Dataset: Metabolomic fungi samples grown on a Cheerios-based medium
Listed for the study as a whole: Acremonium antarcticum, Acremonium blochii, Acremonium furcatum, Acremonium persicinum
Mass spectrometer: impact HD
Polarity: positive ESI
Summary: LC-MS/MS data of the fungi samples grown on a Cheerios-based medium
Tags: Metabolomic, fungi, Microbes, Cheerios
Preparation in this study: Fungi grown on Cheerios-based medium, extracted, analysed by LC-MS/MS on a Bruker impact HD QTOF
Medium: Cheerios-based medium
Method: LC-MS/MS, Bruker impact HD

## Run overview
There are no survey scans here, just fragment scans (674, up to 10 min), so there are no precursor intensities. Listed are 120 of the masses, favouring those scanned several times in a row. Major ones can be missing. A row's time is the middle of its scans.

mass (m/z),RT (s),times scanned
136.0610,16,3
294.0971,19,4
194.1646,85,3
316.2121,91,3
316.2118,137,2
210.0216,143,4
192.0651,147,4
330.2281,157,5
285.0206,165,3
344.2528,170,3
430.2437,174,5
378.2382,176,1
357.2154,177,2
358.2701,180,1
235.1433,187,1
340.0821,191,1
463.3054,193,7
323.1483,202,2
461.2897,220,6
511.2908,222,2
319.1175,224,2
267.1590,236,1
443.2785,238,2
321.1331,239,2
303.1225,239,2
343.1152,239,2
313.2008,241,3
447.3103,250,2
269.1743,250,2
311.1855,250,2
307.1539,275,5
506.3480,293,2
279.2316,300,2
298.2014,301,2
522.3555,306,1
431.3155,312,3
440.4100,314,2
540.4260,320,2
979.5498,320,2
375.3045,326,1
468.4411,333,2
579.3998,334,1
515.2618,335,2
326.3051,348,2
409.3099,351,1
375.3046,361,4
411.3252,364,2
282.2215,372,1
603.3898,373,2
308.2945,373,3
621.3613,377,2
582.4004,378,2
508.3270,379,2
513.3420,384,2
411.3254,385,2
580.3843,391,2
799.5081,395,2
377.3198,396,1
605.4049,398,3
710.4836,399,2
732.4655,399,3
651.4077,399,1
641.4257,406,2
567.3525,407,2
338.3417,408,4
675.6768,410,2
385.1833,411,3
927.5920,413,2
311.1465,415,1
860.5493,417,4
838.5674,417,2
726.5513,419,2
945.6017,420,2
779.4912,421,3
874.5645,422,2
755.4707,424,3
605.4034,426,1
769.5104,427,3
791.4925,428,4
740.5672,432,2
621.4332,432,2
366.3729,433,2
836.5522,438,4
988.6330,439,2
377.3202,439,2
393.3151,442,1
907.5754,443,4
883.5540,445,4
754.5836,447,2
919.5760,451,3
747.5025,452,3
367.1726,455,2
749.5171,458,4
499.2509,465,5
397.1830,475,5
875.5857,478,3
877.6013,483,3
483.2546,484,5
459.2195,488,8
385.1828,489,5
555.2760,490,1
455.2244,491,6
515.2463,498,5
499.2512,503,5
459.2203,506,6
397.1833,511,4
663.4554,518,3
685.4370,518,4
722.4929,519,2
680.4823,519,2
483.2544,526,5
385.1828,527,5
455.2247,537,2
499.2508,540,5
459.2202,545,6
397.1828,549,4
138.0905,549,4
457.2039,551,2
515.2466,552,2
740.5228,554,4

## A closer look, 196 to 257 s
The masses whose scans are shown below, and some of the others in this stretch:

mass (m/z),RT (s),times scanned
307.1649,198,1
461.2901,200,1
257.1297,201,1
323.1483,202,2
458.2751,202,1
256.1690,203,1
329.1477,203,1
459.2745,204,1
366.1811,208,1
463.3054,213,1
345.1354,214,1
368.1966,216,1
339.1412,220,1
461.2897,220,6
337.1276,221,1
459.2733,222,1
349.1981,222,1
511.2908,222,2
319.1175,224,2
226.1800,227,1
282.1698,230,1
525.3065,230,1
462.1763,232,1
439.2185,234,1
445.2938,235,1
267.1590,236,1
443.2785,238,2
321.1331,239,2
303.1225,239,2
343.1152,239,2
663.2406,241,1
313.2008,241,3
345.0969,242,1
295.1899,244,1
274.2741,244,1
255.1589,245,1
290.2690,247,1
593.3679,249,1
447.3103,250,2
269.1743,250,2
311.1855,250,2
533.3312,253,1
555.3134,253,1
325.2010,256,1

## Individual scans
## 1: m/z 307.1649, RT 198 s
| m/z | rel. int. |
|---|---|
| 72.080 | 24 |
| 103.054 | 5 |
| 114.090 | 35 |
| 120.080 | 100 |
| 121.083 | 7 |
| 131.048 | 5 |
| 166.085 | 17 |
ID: [M+H]+ of C16H22N2O4; a weak lead is Acetyl-valyl-phenylalanine, CC(=O)NC(C(=O)NC(Cc1ccccc1)C(=O)O)C(C)C or something close to it. (p = 0.53).
Fragment ions:
166.085 = C9H12NO2+
131.048 = C9H7O+
120.080 = C8H10N+
114.090 = C6H12NO+
103.054 = C8H7+
72.080 = C4H10N+

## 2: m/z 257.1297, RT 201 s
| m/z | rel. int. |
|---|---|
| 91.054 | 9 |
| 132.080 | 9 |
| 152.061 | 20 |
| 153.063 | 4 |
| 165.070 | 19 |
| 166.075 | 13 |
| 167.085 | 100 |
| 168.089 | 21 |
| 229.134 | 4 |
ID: By mass alone: 165.070 C13H9+, 91.054 C7H7+. Tentative formulas, best first: C13H22O3P+ 0.24; C18H18Na+ 0.09.

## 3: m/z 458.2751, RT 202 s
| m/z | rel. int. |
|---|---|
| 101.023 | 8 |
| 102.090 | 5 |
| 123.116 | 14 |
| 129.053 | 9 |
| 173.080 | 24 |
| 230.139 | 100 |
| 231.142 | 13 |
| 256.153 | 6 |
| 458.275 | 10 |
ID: Ion C23H40NO8+, likely [M+H]+ of C23H39NO8; structure open. (p = 0.93).
Structure candidates for C23H39NO8 [M+H]+, most likely first:
CCOC(=O)CCC(=O)OCCN1C(C)(C)CC(OC(=O)CCC(=O)OCC)CC1(C)C (in silico), p=0.22
not listed, p=0.78
Fragment ions:
458.275 = C23H40NO8+ (precursor)
256.153 = C13H22NO4+
230.139 = C11H20NO4+
173.080 = C8H13O4+
129.053 = C6H9O3+
123.116 = C9H15+
102.090 = C5H12NO+
101.023 = C4H5O3+

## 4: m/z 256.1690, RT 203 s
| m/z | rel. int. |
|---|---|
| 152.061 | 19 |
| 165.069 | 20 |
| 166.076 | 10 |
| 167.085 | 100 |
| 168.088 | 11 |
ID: Ion formula C17H22NO+; adduct and structure open. (p = 1.00).
Fragment ions:
167.085 = C13H11+
152.061 = C12H8+•

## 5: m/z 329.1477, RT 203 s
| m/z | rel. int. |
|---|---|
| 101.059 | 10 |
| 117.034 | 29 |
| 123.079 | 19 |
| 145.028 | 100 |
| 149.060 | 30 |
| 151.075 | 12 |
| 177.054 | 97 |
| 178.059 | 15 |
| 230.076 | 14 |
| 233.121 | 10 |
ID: Ion C16H22N2NaO4+, likely [M+Na]+ of C16H22N2O4; structure open. This ion alone may not settle the call. (p = 0.80).
Fragment ions:
177.054 = C10H9O3+
151.075 = C9H11O2+
149.060 = C9H9O2+
145.028 = C9H5O2+
101.059 = C5H9O2+

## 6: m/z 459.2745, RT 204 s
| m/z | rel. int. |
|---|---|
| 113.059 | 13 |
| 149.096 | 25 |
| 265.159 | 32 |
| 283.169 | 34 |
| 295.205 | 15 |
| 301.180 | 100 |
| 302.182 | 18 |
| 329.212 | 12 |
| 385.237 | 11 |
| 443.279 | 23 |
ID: Ion formula C27H39O6+; adduct and structure open. (p = 0.99). Class: Steroids and steroid derivatives.
Fragment ions:
385.237 = C24H33O4+
301.180 = C19H25O3+
295.205 = C21H27O+
283.169 = C19H23O2+
265.159 = C19H21O+
149.096 = C10H13O+
113.059 = C6H9O2+

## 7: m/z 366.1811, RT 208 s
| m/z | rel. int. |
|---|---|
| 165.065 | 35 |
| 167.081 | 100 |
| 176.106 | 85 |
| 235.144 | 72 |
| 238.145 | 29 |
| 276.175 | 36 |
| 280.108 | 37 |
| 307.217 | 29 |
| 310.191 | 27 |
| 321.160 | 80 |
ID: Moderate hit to Brevianamide A, CC1(C)C2CC34CCCN3C(=O)C2(CC12Nc1ccccc1C2=O)NC4=O; C21H23N3O3 as [M+H]+. The formula is firmer than the structure.
Fragment ions:
321.160 = C20H21N2O2+
310.191 = C19H24N3O+
280.108 = C16H14N3O2+
235.144 = C13H19N2O2+
176.106 = C11H14NO+
167.081 = C8H11N2O2+
165.065 = C8H9N2O2+

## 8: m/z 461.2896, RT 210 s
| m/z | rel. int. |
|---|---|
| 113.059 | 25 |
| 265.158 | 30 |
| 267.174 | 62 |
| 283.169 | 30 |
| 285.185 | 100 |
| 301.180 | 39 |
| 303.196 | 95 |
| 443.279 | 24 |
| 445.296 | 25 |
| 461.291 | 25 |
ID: Ion formula C27H41O6+; adduct and structure open. (p = 0.98).
Fragment ions:
461.291 = C27H41O6+ (precursor)
443.279 = C27H39O5+
303.196 = C19H27O3+
301.180 = C19H25O3+
285.185 = C19H25O2+
283.169 = C19H23O2+
267.174 = C19H23O+
113.059 = C6H9O2+

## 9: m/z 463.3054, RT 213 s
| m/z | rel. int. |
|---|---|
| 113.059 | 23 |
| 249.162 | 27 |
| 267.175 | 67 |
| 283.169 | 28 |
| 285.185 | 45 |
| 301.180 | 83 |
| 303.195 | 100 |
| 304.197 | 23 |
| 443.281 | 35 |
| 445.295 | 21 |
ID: Ion formula C27H43O6+; adduct and structure open. (p = 0.98). Class: Steroids and steroid derivatives.
Fragment ions:
445.295 = C27H41O5+
303.195 = C19H27O3+
301.180 = C19H25O3+
285.185 = C19H25O2+
249.162 = C19H21+
113.059 = C6H9O2+

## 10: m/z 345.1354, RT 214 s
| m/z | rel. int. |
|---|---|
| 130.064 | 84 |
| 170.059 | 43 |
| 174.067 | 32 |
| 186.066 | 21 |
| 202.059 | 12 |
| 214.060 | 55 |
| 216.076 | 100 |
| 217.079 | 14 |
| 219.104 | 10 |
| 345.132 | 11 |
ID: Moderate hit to Glyantrypine, n12c(nc3ccccc3c1=O)CN=C(O)C2Cc1c[nH]c2ccccc12; C20H16N4O2 as [M+H]+. The formula is firmer than the structure.
Fragment ions:
345.132 = C20H17N4O2+ (precursor)
216.076 = C11H10N3O2+
214.060 = C11H8N3O2+
186.066 = C10H8N3O+
174.067 = C11H10O2+•
170.059 = C11H8NO+
130.064 = C9H8N+

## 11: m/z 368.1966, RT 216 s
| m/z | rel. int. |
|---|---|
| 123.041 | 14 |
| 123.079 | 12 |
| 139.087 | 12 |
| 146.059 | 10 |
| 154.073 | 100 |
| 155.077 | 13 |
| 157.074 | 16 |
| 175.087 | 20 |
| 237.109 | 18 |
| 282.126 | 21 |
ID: Ion formula C21H26N3O3+; adduct and structure open. (p = 0.99).
Fragment ions:
237.109 = C11H15N3O3+•
175.087 = C10H11N2O+
154.073 = C7H10N2O2+•
146.059 = C9H8NO+
139.087 = C7H11N2O+

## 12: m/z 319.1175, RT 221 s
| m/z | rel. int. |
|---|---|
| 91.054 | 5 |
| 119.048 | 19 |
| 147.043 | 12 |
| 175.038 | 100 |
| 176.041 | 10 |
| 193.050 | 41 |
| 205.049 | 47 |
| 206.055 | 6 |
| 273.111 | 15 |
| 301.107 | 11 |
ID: Ion C17H19O6+, likely [M+H]+ of C17H18O6; structure open. (p = 0.77).
Structure candidates for C17H18O6 [M+H]+, most likely first:
CC(=CCc1c(O)c2c(c(C)c1C=O)COC2=O)CCC(=O)O, p=0.10
not listed, p=0.90
Fragment ions:
301.107 = C17H17O5+
273.111 = C16H17O4+
205.049 = C11H9O4+
175.038 = C10H7O3+
147.043 = C9H7O2+
119.048 = C8H7O+
91.054 = C7H7+

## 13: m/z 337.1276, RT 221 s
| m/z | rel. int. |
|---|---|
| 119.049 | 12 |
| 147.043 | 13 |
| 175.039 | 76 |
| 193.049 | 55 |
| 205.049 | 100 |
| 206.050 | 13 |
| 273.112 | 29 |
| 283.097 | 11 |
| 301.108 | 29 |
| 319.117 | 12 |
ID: Ion C17H21O7+, likely [M+H]+ of C17H20O7; structure open. (p = 0.93).
Fragment ions:
319.117 = C17H19O6+
283.097 = C17H15O4+
273.112 = C16H17O4+
205.049 = C11H9O4+
193.049 = C10H9O4+
175.039 = C10H7O3+
147.043 = C9H7O2+
119.049 = C8H7O+

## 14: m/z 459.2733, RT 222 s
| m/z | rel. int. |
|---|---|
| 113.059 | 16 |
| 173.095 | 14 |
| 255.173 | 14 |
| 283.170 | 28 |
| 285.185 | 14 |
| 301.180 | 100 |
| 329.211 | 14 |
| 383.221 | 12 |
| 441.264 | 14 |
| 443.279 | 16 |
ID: Ion formula C27H39O6+; adduct and structure open. (p = 0.99). Class: Steroids and steroid derivatives.
Fragment ions:
383.221 = C24H31O4+
329.211 = C21H29O3+
301.180 = C19H25O3+
285.185 = C19H25O2+
283.170 = C19H23O2+
255.173 = C18H23O+
173.095 = C12H13O+
113.059 = C6H9O2+

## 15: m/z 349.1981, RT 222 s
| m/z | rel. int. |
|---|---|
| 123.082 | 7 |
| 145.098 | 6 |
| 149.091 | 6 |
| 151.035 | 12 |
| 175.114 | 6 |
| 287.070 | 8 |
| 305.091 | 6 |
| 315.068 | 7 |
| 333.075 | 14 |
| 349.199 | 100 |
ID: Best ion formula, uncertain: C18H30NaO5+. This ion alone may not settle the call.

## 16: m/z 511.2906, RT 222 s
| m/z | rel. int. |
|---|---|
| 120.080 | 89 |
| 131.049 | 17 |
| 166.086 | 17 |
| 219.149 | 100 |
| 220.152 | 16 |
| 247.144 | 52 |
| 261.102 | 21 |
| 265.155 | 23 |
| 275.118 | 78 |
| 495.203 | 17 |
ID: [M+H]+ of C28H38N4O5; a weak lead is Bilaid A, CC(C)C(NC(=O)C(N)Cc1ccccc1)C(=O)NC(C(=O)NC(Cc1ccccc1)C(=O)O)C(C)C or something close to it. (p = 0.65).
Fragment ions:
275.118 = C18H15N2O+
265.155 = C14H21N2O3+
261.102 = C17H13N2O+
247.144 = C14H19N2O2+
219.149 = C13H19N2O+
166.086 = C9H12NO2+
131.049 = C9H7O+
120.080 = C8H10N+

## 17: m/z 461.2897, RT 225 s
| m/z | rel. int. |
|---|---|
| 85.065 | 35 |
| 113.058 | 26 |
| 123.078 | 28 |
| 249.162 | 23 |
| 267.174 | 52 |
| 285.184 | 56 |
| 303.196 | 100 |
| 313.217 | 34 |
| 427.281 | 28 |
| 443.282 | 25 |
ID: Ion formula C27H41O6+; adduct and structure open. (p = 0.90).
Fragment ions:
303.196 = C19H27O3+
285.184 = C19H25O2+
267.174 = C19H23O+
249.162 = C19H21+
85.065 = C5H9O+

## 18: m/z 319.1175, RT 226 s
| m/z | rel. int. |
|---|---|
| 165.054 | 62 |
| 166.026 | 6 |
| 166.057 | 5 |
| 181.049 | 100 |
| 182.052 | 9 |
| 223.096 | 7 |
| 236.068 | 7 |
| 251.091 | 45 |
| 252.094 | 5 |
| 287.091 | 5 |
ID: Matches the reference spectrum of Dechlorogriseofulvin. Formula C17H18O6, ion [M+H]+, structure COC1=CC(=O)CC(C)C12Oc1cc(OC)cc(OC)c1C2=O.
Fragment ions:
287.091 = C16H15O5+
251.091 = C13H15O5+
223.096 = C12H15O4+
181.049 = C9H9O4+
165.054 = C9H9O3+

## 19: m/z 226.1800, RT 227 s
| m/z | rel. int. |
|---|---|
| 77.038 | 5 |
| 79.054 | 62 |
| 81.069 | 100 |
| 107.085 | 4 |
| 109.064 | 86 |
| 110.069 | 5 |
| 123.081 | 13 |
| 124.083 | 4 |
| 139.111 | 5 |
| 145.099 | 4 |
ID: Ion formula C13H24NO2+; adduct and structure open. (p = 1.00).
Fragment ions:
139.111 = C9H15O+
109.064 = C7H9O+
107.085 = C8H11+
81.069 = C6H9+
79.054 = C6H7+
77.038 = C6H5+

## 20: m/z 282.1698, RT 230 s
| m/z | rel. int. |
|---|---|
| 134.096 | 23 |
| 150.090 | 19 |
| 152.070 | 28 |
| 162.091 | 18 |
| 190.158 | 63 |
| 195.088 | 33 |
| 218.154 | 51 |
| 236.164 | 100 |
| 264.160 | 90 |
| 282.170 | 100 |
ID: Ion C15H24NO4+, likely [M+H]+ of C15H23NO4; structure open. (p = 0.94).
Structure candidates for C15H23NO4 [M+H]+, most likely first:
CCCCCCC1C(C(=O)O)=C(C)N=C(C)C1C(=O)O, p=0.09
Dainic Acid A, CC(C)=CCC=C(C)C1CNC(C(=O)O)C1CC(=O)O, p=0.08
not listed, p=0.83
Fragment ions:
282.170 = C15H24NO4+ (precursor)
264.160 = C15H22NO3+
236.164 = C14H22NO2+
218.154 = C14H20NO+
195.088 = C10H13NO3+•
190.158 = C13H20N+
162.091 = C10H12NO+
152.070 = C8H10NO2+
150.090 = C9H12NO+
134.096 = C9H12N+

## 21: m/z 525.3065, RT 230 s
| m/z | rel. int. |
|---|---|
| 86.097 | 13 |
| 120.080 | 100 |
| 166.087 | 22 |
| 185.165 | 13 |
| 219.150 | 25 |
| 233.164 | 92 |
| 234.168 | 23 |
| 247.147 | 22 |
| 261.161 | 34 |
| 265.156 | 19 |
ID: Ion C29H41N4O5+, likely [M+H]+ of C29H40N4O5; structure open. (p = 0.93).
Fragment ions:
247.147 = C19H19+
233.164 = C14H21N2O+
120.080 = C8H10N+
86.097 = C5H12N+

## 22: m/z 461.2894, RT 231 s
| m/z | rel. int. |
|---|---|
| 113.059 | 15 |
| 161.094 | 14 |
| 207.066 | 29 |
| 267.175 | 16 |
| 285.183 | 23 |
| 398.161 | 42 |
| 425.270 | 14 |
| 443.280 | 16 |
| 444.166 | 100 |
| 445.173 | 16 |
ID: Best ion formula, uncertain: C27H41O6+. Much of the strong signal is not assigned to this ion.

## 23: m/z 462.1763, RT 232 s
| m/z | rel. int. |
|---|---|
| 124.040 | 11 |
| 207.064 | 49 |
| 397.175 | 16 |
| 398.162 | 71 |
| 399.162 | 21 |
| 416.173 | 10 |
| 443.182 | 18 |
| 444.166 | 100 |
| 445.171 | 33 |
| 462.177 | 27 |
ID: Unassigned.

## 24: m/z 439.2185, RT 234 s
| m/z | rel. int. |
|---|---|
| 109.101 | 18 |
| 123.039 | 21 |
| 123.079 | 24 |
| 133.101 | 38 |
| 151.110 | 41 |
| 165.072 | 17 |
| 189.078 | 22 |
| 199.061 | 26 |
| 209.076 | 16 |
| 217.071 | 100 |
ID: By mass alone: 133.101 C10H13+, 109.101 C8H13+. Tentative formulas, best first: C20H31N4O7+ 0.09.

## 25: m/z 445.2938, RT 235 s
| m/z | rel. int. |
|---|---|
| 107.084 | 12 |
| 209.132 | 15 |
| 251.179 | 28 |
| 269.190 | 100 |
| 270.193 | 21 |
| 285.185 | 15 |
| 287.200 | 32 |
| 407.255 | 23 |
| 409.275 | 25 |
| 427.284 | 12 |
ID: Ion formula C27H41O5+; adduct and structure open.

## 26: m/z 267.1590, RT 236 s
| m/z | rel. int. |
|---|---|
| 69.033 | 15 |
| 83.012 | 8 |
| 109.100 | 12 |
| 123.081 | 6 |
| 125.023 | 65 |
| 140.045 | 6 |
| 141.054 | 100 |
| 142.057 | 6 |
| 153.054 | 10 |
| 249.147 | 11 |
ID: Ion formula C15H23O4+; adduct and structure open. (p = 0.99).
Fragment ions:
249.147 = C15H21O3+
153.054 = C8H9O3+
141.054 = C7H9O3+
125.023 = C6H5O3+
109.100 = C8H13+
83.012 = C4H3O2+
69.033 = C4H5O+

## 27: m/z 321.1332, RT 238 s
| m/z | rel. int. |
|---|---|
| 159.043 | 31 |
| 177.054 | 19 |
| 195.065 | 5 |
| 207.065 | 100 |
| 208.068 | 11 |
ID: [M+H]+ of mycophenolic acid (C17H20O6); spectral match. COc1c(C)c2c(c(O)c1CC=C(C)CCC(=O)O)C(=O)OC2.
Fragment ions:
207.065 = C11H11O4+ (piece *Cc1c(O)c2c(c(C)c1OC)COC2=O)
195.065 = C10H11O4+ (piece *c1c(O)c2c(c(C)c1OC)COC2=O)
177.054 = C10H9O3+
159.043 = C10H7O2+

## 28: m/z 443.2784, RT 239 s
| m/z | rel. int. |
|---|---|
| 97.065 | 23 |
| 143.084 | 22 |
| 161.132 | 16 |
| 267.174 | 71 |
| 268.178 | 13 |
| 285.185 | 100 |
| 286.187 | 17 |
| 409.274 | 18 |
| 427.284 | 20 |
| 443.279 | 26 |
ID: Ion formula C27H39O5+; adduct and structure open. (p = 0.97).
Fragment ions:
443.279 = C27H39O5+ (precursor)
285.185 = C19H25O2+
267.174 = C19H23O+
161.132 = C12H17+
143.084 = C11H11+
97.065 = C6H9O+

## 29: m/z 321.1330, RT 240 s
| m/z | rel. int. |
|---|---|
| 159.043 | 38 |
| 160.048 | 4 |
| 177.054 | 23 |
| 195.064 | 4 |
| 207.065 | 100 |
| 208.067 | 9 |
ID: Neutral formula C17H20O6 ([M+H]+); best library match mycophenolic acid, SMILES O(C)c1c(C)c2c(c(O)c1CC=C(C)CCC(=O)O)C(=O)OC2.
Fragment ions:
207.065 = C11H11O4+ (piece *Cc1c(O)c2c(c(C)c1OC)COC2=O)
195.064 = C10H11O4+ (piece *c1c(O)c2c(c(C)c1OC)COC2=O)
177.054 = C10H9O3+
159.043 = C10H7O2+

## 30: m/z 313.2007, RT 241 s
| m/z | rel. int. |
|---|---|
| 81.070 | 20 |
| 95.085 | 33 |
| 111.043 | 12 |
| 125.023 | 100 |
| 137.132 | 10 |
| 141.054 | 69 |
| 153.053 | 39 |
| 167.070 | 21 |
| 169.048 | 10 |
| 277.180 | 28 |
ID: Ion C17H29O5+, likely [M+H]+ of C17H28O5; structure open. (p = 0.99).
Fragment ions:
277.180 = C17H25O3+
169.048 = C8H9O4+
167.070 = C9H11O3+
153.053 = C8H9O3+
141.054 = C7H9O3+
137.132 = C10H17+
125.023 = C6H5O3+
111.043 = C6H7O2+
95.085 = C7H11+
81.070 = C6H9+

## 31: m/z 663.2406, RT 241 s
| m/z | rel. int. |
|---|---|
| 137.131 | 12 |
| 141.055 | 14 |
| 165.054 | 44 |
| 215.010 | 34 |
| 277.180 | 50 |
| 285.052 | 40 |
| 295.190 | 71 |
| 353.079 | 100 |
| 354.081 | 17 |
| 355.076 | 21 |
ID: Best ion formula, uncertain: C34H40NaO12+. (p = 0.79).
Fragment ions:
355.076 = C17H16NaO7+
295.190 = C17H27O4+
277.180 = C17H25O3+
165.054 = C9H9O3+

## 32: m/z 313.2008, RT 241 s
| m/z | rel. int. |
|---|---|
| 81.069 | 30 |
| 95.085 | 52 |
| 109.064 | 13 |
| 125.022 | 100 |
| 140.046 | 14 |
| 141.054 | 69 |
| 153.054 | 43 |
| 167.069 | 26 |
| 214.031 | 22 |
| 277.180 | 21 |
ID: Ion C17H29O5+, likely [M+H]+ of C17H28O5; structure open. (p = 0.99).
Fragment ions:
277.180 = C17H25O3+
167.069 = C9H11O3+
153.054 = C8H9O3+
141.054 = C7H9O3+
140.046 = C7H8O3+•
125.022 = C6H5O3+
109.064 = C7H9O+
95.085 = C7H11+
81.069 = C6H9+

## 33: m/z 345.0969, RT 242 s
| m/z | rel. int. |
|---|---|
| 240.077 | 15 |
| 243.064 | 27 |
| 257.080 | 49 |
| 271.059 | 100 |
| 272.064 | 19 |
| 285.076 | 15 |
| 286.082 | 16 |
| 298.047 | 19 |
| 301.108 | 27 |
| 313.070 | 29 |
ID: Tentative: Trypacidin (C18H16O7, [M+H]+), O=C(OC)C1=CC(=O)C=C(OC)C12Oc1cc(C)cc(OC)c1C2=O, or a close isomer.
Fragment ions:
313.070 = C17H13O6+
298.047 = C16H10O6+•
286.082 = C16H14O5+•
285.076 = C16H13O5+
271.059 = C15H11O5+
257.080 = C15H13O4+
243.064 = C14H11O4+
240.077 = C15H12O3+•

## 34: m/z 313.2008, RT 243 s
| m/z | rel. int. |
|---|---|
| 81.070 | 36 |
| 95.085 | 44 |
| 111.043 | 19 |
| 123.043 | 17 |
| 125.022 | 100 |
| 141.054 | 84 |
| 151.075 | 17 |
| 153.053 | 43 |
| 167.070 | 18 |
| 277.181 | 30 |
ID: Ion C17H29O5+, likely [M+H]+ of C17H28O5; structure open. (p = 0.99).
Fragment ions:
167.070 = C9H11O3+
153.053 = C8H9O3+
151.075 = C9H11O2+
141.054 = C7H9O3+
125.022 = C6H5O3+
111.043 = C6H7O2+
95.085 = C7H11+
81.070 = C6H9+

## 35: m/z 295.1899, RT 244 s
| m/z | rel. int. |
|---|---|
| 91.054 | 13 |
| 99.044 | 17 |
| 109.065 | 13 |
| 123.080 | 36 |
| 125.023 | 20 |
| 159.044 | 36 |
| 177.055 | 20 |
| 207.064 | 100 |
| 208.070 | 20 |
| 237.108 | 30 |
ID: Ion formula C17H27O4+; adduct and structure open. Much of the strong signal is not assigned to this ion.

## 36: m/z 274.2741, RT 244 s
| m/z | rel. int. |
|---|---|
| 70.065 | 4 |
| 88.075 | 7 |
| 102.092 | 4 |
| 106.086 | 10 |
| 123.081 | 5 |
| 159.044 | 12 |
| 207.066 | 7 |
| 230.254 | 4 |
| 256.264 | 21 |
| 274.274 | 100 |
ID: Ion formula C16H36NO2+; adduct and structure open.

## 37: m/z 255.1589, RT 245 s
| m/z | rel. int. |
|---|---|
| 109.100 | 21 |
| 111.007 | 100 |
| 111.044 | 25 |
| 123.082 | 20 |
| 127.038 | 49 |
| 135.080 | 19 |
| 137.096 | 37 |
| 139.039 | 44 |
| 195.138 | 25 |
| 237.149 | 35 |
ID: Ion formula C14H23O4+; adduct and structure open. (p = 0.99).
Fragment ions:
195.138 = C12H19O2+
139.039 = C7H7O3+
137.096 = C9H13O+
135.080 = C9H11O+
127.038 = C6H7O3+
111.044 = C6H7O2+
111.007 = C5H3O3+
109.100 = C8H13+

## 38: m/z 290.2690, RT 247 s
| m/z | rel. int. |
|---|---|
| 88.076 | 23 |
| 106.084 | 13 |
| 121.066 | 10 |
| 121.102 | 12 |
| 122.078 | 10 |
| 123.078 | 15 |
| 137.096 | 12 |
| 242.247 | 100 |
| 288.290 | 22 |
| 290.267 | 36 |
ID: Best ion formula, uncertain: C16H36NO3+. (p = 0.84).
Structure candidates for C16H32O3 [M+NH4]+, most likely first:
16-hydroxypalmitic acid, O=C(O)CCCCCCCCCCCCCCCO, p=0.25
not listed, p=0.75
Fragment ions:
290.267 = C16H36NO3+ (precursor)
242.247 = C15H32NO+
137.096 = C9H13O+
88.076 = C4H10NO+

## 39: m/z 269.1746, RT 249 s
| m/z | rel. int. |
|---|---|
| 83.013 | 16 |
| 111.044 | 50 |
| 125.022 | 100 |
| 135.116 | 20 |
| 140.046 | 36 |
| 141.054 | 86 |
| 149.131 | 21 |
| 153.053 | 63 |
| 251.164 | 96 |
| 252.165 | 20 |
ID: Ion formula C15H25O4+; adduct and structure open. (p = 1.00).
Fragment ions:
251.164 = C15H23O3+
153.053 = C8H9O3+
149.131 = C11H17+
141.054 = C7H9O3+
140.046 = C7H8O3+•
135.116 = C10H15+
125.022 = C6H5O3+
111.044 = C6H7O2+
83.013 = C4H3O2+

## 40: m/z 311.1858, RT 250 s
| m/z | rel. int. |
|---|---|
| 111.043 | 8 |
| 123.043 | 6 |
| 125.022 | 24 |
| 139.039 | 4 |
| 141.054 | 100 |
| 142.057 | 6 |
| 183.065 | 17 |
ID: Ion C17H27O5+, likely [M+H]+ of C17H26O5; structure open. (p = 0.91).
Structure candidates for C17H26O5 [M+H]+, most likely first:
CCCCCCCC(O)CC(=O)Cc1cc(O)c(C)c(=O)o1 (in silico), p=0.14
CC(=CC(C)CCO)CCC(O)Cc1cc(O)c(C)c(=O)o1, p=0.05
Sclerketide D, CC(=CC(C)C(C)O)CCC(O)Cc1cc(O)c(C)c(=O)o1, p=0.04
not listed, p=0.77
Fragment ions:
183.065 = C9H11O4+
141.054 = C7H9O3+
139.039 = C7H7O3+
125.022 = C6H5O3+
111.043 = C6H7O2+

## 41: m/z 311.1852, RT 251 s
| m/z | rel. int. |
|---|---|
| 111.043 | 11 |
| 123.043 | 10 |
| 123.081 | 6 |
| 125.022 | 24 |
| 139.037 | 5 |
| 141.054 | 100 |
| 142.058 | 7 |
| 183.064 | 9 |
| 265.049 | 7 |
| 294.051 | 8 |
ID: Ion C17H27O5+, likely [M+H]+ of C17H26O5; structure open. (p = 0.89).
Structure candidates for C17H26O5 [M+H]+, most likely first:
CCCCCCCC(O)CC(=O)Cc1cc(O)c(C)c(=O)o1 (in silico), p=0.14
CC(=CC(C)CCO)CCC(O)Cc1cc(O)c(C)c(=O)o1, p=0.05
Sclerketide D, CC(=CC(C)C(C)O)CCC(O)Cc1cc(O)c(C)c(=O)o1, p=0.04
not listed, p=0.77
Fragment ions:
183.064 = C9H11O4+
141.054 = C7H9O3+
125.022 = C6H5O3+
111.043 = C6H7O2+

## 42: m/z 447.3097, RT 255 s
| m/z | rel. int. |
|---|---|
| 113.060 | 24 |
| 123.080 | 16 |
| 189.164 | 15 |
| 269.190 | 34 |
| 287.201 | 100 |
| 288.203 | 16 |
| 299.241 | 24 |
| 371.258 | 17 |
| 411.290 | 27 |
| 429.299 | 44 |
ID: Ion C27H43O5+, likely [M+H]+ of C27H42O5; structure open. (p = 0.79).
Fragment ions:
429.299 = C27H41O4+
371.258 = C24H35O3+
287.201 = C19H27O2+
269.190 = C19H25O+
113.060 = C6H9O2+

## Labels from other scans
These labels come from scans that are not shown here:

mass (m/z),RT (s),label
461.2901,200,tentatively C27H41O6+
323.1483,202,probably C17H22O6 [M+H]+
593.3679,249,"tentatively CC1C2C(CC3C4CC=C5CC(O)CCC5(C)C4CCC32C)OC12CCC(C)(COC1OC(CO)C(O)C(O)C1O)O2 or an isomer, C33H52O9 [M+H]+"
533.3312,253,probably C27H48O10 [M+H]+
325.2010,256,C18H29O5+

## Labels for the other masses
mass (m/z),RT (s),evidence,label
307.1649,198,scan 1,"tentatively Acetyl-valyl-phenylalanine or an isomer, C16H22N2O4 [M+H]+"
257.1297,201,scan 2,unassigned
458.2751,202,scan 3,probably C23H39NO8 [M+H]+
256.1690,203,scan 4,C17H22NO+
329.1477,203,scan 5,probably C16H22N2O4 [M+Na]+
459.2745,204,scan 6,C27H39O6+
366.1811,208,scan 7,"tentatively Brevianamide A or an isomer, C21H23N3O3 [M+H]+"
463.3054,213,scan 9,C27H43O6+
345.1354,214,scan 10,"tentatively Glyantrypine or an isomer, C20H16N4O2 [M+H]+"
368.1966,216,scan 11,C21H26N3O3+
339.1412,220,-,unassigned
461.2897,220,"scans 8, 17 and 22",C27H41O6+
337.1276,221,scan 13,probably C17H20O7 [M+H]+
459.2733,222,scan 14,C27H39O6+
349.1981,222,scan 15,tentatively C18H30NaO5+
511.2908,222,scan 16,"tentatively Bilaid A or an isomer, C28H38N4O5 [M+H]+"
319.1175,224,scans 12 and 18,"putatively Dechlorogriseofulvin, C17H18O6 [M+H]+"
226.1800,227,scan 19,C13H24NO2+
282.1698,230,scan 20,probably C15H23NO4 [M+H]+
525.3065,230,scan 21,probably C29H40N4O5 [M+H]+
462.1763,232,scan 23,unassigned
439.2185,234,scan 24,unassigned
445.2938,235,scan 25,probably C27H41O5+
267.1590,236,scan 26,C15H23O4+
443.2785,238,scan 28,C27H39O5+
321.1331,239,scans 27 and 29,"putatively mycophenolic acid, C17H20O6 [M+H]+"
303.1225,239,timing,probably [M+H-H2O]+ of the molecule that gives 321.1331 (putatively mycophenolic acid)
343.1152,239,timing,probably [M+Na]+ of the molecule that gives 321.1331 (putatively mycophenolic acid)
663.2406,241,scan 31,tentatively C34H40NaO12+
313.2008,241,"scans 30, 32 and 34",probably C17H28O5 [M+H]+
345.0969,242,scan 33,"tentatively Trypacidin or an isomer, C18H16O7 [M+H]+"
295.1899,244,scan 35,probably C17H27O4+ (the spectrum may be mixed)
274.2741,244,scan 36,probably C16H36NO2+
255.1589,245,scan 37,C14H23O4+
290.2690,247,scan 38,tentatively C16H36NO3+
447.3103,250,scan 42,probably C27H42O5 [M+H]+
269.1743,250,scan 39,C15H25O4+
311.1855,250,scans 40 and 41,probably C17H26O5 [M+H]+
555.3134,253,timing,probably [M+Na]+ of the molecule that gives 533.3312 (C27H48O10)

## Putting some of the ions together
- At 239 s, 3 masses probably come from one molecule, putatively mycophenolic acid (C17H20O6): 321.1331 [M+H]+, 343.1152 [M+Na]+ and 303.1225 [M+H-H2O]+.
- At 253 s, 2 masses probably come from one molecule, C27H48O10: 533.3312 [M+H]+ and 555.3134 [M+Na]+.